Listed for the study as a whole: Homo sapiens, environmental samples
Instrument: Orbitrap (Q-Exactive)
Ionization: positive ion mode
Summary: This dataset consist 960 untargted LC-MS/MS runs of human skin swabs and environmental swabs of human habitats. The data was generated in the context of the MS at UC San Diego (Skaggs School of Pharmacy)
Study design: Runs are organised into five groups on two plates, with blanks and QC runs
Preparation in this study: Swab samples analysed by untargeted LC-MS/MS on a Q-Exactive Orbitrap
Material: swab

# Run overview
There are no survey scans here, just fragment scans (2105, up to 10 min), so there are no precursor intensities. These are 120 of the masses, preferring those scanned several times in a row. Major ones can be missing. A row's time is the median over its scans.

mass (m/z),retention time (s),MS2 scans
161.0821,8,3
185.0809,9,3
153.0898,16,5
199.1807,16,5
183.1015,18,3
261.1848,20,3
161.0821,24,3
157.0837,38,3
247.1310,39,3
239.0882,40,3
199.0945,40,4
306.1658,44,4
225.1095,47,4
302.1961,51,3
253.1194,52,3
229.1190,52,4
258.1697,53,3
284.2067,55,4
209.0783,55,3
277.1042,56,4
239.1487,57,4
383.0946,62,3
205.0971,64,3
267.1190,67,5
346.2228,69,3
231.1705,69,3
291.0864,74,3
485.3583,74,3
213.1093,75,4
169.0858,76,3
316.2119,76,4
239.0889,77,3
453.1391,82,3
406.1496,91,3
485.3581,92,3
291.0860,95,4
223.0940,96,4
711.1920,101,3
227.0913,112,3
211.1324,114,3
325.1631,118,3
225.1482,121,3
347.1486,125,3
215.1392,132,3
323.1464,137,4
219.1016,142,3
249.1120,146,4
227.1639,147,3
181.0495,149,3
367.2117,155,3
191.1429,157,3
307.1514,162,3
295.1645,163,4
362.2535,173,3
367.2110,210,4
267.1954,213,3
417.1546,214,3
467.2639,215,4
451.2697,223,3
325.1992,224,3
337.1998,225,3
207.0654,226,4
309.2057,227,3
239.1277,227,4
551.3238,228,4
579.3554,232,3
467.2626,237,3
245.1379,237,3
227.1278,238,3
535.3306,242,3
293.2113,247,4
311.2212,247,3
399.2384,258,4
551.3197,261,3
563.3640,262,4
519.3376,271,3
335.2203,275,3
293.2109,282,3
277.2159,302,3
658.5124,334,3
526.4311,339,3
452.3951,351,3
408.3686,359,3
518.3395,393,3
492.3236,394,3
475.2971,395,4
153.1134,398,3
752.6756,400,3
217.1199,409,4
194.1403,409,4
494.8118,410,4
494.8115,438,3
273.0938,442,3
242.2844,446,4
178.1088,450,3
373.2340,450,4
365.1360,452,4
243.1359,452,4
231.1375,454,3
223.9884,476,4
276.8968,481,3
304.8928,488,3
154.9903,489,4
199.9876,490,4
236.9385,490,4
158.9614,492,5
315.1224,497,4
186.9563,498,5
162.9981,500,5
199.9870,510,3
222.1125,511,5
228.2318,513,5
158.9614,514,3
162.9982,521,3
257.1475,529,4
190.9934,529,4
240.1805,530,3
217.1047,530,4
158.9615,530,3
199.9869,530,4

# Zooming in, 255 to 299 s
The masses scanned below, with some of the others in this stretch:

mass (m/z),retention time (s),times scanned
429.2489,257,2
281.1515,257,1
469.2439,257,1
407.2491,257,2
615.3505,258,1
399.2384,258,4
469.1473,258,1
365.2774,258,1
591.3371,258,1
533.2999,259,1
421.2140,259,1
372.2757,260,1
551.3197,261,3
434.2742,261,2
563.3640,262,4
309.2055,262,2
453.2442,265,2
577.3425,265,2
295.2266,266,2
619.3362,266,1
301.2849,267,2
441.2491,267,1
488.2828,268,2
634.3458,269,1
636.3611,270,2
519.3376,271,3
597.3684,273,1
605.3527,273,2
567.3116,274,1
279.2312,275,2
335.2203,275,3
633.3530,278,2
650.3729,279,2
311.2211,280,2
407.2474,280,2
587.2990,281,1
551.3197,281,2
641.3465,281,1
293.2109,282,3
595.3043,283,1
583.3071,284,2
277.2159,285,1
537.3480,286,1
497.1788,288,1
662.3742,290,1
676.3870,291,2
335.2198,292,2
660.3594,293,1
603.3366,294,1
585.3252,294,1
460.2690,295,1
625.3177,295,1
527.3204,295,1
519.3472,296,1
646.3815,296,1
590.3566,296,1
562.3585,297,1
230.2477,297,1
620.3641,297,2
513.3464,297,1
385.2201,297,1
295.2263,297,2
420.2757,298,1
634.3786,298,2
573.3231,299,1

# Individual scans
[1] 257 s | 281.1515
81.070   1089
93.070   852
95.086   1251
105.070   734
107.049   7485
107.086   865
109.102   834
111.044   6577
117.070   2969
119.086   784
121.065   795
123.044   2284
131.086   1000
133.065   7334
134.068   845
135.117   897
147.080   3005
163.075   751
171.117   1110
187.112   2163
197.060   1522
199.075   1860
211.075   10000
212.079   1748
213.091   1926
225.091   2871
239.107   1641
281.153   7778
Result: Small ions: 123.044 C7H7O2+, 117.070 C9H9+, 111.044 C6H7O2+, 107.049 C7H7O+, 95.086 C7H11+. Formula: undetermined. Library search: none.

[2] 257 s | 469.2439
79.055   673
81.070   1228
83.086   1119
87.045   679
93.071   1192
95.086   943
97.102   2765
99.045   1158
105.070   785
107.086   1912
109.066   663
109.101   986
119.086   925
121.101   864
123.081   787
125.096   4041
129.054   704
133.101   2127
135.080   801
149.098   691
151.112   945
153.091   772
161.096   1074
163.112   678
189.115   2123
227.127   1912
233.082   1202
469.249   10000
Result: Small ions: 133.101 C10H13+, 107.086 C8H11+, 99.045 C5H7O2+, 97.102 C7H13+, 81.070 C6H9+. Candidate ion formulas, none certain: C24H37O9+ 0.55; C25H33N4O5+ 0.11. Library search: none.

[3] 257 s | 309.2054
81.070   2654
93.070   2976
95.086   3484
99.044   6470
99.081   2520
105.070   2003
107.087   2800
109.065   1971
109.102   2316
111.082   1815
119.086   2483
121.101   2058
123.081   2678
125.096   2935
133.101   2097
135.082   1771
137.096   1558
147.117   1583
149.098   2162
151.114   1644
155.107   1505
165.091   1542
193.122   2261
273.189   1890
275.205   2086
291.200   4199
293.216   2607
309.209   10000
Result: Small ions: 99.081 C6H11O+, 99.044 C5H7O2+, 95.086 C7H11+, 93.070 C7H9+, 81.070 C6H9+. Formula: undetermined. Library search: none.

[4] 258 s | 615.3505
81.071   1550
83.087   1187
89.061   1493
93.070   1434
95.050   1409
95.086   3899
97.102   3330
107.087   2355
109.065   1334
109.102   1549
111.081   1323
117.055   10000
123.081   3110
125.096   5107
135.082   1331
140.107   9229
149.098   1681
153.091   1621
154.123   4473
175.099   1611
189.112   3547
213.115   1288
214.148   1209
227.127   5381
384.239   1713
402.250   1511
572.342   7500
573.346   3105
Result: Tentative composition C30H51N2O11+. Another ion of the same compound would help confirm this. (p = 0.61)

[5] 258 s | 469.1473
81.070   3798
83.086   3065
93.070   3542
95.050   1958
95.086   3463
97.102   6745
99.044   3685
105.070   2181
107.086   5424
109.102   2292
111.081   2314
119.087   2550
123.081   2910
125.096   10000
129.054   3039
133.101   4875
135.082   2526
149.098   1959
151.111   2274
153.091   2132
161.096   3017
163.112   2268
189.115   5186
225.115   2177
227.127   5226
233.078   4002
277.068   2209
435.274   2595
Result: Small ions: 133.101 C10H13+, 107.086 C8H11+, 99.044 C5H7O2+, 97.102 C7H13+, 81.070 C6H9+. Formula: undetermined. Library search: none.

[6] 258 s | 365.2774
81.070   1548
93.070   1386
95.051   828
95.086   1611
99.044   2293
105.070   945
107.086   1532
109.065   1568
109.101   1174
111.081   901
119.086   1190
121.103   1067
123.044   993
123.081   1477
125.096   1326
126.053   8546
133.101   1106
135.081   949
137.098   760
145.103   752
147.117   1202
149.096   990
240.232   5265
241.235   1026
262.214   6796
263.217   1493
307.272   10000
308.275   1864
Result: Small ions: 109.065 C7H9O+, 107.086 C8H11+, 99.044 C5H7O2+, 95.086 C7H11+, 81.070 C6H9+. Formula: undetermined. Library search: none.

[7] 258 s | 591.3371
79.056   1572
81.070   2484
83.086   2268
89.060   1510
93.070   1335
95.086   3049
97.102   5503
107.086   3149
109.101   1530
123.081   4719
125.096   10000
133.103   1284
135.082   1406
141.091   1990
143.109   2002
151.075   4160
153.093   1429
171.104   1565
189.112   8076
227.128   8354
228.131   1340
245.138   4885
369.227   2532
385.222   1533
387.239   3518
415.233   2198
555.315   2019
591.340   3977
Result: Tentative composition C29H51O12+. Another ion of the same compound would help confirm this. (p = 0.61)

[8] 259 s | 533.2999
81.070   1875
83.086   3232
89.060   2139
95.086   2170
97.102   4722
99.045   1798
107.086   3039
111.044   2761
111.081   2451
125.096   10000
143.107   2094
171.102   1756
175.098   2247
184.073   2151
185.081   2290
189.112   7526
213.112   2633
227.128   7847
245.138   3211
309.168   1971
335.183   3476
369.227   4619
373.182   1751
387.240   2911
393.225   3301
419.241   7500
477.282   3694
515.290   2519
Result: Neutral losses: H2O to 515.290. Small ions: 111.081 C7H11O+, 111.044 C6H7O2+, 107.086 C8H11+, 97.102 C7H13+, 83.086 C6H11+. Formula: undetermined. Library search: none.

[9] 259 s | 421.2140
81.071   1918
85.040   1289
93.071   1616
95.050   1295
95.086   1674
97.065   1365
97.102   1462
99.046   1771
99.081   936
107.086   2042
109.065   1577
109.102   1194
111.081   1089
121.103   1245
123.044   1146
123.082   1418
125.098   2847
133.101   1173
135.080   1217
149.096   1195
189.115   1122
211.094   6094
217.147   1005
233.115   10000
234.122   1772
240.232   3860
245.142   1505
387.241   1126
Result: Small ions: 109.065 C7H9O+, 107.086 C8H11+, 95.086 C7H11+, 93.071 C7H9+, 81.071 C6H9+. Formula: undetermined. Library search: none.

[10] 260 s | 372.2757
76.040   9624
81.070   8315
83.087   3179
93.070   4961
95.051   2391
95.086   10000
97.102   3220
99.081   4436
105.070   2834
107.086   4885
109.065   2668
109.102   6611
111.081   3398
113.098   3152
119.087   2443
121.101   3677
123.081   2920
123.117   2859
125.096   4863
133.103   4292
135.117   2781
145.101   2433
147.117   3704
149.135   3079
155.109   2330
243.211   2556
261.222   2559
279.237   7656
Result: Peaks explained: 109.102 C8H13+, 107.086 C8H11+, 95.086 C7H11+, 93.070 C7H9+, 81.070 C6H9+, 76.040 C2H6NO2+. Tentative composition C20H38NO5+. (p = 0.78)

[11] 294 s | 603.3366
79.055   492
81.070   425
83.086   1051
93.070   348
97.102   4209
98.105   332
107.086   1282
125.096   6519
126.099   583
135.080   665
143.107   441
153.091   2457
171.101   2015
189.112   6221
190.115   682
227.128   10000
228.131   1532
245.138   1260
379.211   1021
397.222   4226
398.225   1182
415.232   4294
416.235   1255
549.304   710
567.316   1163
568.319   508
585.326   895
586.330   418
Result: Neutral losses: 2 H2O to 567.316. Tentative composition C30H51O12+.

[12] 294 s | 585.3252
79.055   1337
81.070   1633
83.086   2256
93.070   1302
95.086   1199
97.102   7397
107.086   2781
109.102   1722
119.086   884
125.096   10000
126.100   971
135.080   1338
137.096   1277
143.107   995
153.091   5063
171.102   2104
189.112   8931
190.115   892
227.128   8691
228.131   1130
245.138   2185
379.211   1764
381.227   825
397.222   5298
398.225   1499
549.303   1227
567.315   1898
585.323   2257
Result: Neutral losses: H2O to 567.315. Tentative composition C30H49O11+.

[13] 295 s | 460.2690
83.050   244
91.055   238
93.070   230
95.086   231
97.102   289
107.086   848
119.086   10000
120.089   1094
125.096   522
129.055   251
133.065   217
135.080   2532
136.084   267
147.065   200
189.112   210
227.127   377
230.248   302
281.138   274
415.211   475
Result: Tentative composition C25H35N5NaO2+. A better scan would help confirm this. (p = 0.83)

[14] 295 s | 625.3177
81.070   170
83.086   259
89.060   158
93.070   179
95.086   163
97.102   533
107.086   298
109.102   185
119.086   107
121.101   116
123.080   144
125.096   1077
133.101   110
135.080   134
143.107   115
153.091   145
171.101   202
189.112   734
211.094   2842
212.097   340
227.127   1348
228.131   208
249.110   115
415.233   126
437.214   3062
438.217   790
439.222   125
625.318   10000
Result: Tentative composition C30H50NaO12+.

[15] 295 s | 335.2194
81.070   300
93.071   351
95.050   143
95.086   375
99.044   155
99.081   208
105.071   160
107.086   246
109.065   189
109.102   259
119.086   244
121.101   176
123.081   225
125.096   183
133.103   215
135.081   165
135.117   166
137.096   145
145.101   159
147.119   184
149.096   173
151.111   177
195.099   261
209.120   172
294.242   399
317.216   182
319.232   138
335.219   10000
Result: Composition C18H32NaO4+; not identified further. (p = 0.93)

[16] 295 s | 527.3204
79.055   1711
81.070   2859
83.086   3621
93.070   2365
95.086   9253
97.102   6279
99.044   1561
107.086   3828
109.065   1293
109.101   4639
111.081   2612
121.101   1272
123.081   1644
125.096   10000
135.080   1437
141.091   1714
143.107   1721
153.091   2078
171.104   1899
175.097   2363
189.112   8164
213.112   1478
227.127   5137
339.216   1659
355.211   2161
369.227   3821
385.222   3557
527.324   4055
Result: Small ions: 109.101 C8H13+, 107.086 C8H11+, 97.102 C7H13+, 95.086 C7H11+, 83.086 C6H11+. Candidate ion formulas, none certain: C28H47O9+ 0.75. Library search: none.

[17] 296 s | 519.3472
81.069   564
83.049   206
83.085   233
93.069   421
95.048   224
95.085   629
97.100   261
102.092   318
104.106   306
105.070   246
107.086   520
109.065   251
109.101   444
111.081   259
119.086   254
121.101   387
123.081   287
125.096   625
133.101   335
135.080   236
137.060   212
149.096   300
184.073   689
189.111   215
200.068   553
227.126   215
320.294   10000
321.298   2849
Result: Small ions: 107.086 C8H11+, 81.069 C6H9+. Formula: undetermined. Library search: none.

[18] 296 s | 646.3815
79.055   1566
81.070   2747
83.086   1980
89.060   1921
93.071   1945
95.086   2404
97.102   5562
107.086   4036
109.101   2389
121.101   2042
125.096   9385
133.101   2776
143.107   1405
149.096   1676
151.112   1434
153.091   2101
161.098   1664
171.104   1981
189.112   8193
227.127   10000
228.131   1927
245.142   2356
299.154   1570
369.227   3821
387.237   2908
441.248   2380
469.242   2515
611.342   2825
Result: Tentative composition C32H56NO12+. Another ion of the same compound would help confirm this. (p = 0.57)

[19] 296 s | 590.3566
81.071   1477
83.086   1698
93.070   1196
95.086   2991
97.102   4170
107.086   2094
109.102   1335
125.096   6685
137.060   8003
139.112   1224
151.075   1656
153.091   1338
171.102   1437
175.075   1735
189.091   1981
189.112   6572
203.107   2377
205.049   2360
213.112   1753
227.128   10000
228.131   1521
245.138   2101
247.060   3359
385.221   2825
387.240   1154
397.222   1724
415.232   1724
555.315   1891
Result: Small ions: 107.086 C8H11+, 97.102 C7H13+, 95.086 C7H11+, 83.086 C6H11+, 81.071 C6H9+. Formula: undetermined. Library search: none.

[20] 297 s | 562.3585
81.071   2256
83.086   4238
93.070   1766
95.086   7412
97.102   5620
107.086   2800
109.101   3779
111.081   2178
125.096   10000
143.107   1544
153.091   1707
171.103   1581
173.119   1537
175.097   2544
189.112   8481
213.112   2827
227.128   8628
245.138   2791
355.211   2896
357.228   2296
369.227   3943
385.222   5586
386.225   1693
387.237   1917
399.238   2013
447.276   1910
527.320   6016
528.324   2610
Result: Fragment formulas: 227.128 C12H19O4+, 189.112 C9H17O4+, 95.086 C7H11+. Tentative composition C28H52NO10+.

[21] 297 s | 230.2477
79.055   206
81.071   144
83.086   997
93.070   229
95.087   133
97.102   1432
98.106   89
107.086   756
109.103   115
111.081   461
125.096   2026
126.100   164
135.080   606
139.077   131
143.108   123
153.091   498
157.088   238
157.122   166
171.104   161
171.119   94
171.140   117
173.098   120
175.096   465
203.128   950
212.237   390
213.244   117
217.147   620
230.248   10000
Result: Neutral losses: H2O to 212.237. Composition C14H32NO+; not identified further.

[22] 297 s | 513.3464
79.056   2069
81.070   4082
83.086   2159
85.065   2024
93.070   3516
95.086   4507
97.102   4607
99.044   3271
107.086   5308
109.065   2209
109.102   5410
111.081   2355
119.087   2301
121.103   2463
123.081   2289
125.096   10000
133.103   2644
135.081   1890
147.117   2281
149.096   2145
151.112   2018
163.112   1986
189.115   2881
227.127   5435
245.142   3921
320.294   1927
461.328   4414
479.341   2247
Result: Small ions: 109.102 C8H13+, 107.086 C8H11+, 97.102 C7H13+, 95.086 C7H11+, 81.070 C6H9+. Formula: undetermined. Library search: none.

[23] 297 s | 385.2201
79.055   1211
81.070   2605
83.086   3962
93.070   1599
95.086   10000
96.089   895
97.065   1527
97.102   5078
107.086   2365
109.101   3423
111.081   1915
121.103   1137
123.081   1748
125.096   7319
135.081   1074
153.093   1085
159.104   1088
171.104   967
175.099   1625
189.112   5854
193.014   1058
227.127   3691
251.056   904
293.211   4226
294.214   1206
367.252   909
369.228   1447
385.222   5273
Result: Tentative composition C20H33O7+. A better scan would help confirm this. (p = 0.62)

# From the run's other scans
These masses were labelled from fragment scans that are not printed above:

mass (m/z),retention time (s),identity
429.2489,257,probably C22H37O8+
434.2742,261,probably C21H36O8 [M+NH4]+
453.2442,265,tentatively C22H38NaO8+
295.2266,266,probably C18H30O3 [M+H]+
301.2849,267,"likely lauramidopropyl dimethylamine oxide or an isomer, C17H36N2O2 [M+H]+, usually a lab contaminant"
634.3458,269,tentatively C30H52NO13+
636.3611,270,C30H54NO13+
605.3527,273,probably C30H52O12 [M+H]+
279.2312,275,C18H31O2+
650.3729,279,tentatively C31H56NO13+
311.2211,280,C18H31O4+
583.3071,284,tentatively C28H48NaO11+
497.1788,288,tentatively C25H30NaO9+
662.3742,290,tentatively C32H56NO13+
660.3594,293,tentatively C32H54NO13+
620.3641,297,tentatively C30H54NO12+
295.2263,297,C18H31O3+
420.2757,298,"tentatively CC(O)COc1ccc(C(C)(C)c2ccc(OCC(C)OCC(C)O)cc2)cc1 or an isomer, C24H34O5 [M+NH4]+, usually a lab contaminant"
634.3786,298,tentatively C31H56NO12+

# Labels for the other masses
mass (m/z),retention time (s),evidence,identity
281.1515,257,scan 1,not assigned
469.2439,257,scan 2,not assigned
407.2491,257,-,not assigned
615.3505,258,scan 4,tentatively C30H51N2O11+
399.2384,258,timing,probably [M+H-H2O]+ of the molecule that gives 434.2742 (C21H36O8)
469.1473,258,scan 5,not assigned
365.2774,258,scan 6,not assigned
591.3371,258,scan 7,tentatively C29H51O12+
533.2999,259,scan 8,not assigned
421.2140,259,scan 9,not assigned
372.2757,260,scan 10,tentatively C20H38NO5+
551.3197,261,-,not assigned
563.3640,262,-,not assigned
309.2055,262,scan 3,not assigned
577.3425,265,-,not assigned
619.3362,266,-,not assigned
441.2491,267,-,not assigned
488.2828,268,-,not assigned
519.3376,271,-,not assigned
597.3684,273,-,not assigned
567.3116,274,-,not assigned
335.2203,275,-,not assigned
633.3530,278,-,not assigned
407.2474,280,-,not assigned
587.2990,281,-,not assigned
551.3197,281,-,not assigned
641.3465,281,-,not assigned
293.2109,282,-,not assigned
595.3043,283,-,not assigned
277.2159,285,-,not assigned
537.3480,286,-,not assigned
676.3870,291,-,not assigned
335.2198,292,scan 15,C18H32NaO4+
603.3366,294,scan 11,tentatively C30H51O12+
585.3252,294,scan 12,tentatively C30H49O11+
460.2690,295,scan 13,tentatively C25H35N5NaO2+
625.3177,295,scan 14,tentatively C30H50NaO12+
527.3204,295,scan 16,not assigned
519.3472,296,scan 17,not assigned
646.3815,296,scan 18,tentatively C32H56NO12+
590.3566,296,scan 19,not assigned
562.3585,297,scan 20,tentatively C28H52NO10+
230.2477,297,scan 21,probably C14H32NO+
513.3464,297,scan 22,not assigned
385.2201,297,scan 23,tentatively C20H33O7+
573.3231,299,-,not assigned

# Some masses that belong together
- At 261 s, 2 masses probably come from one molecule, C21H36O8: 434.2742 [M+NH4]+ and 399.2384 [M+H-H2O]+.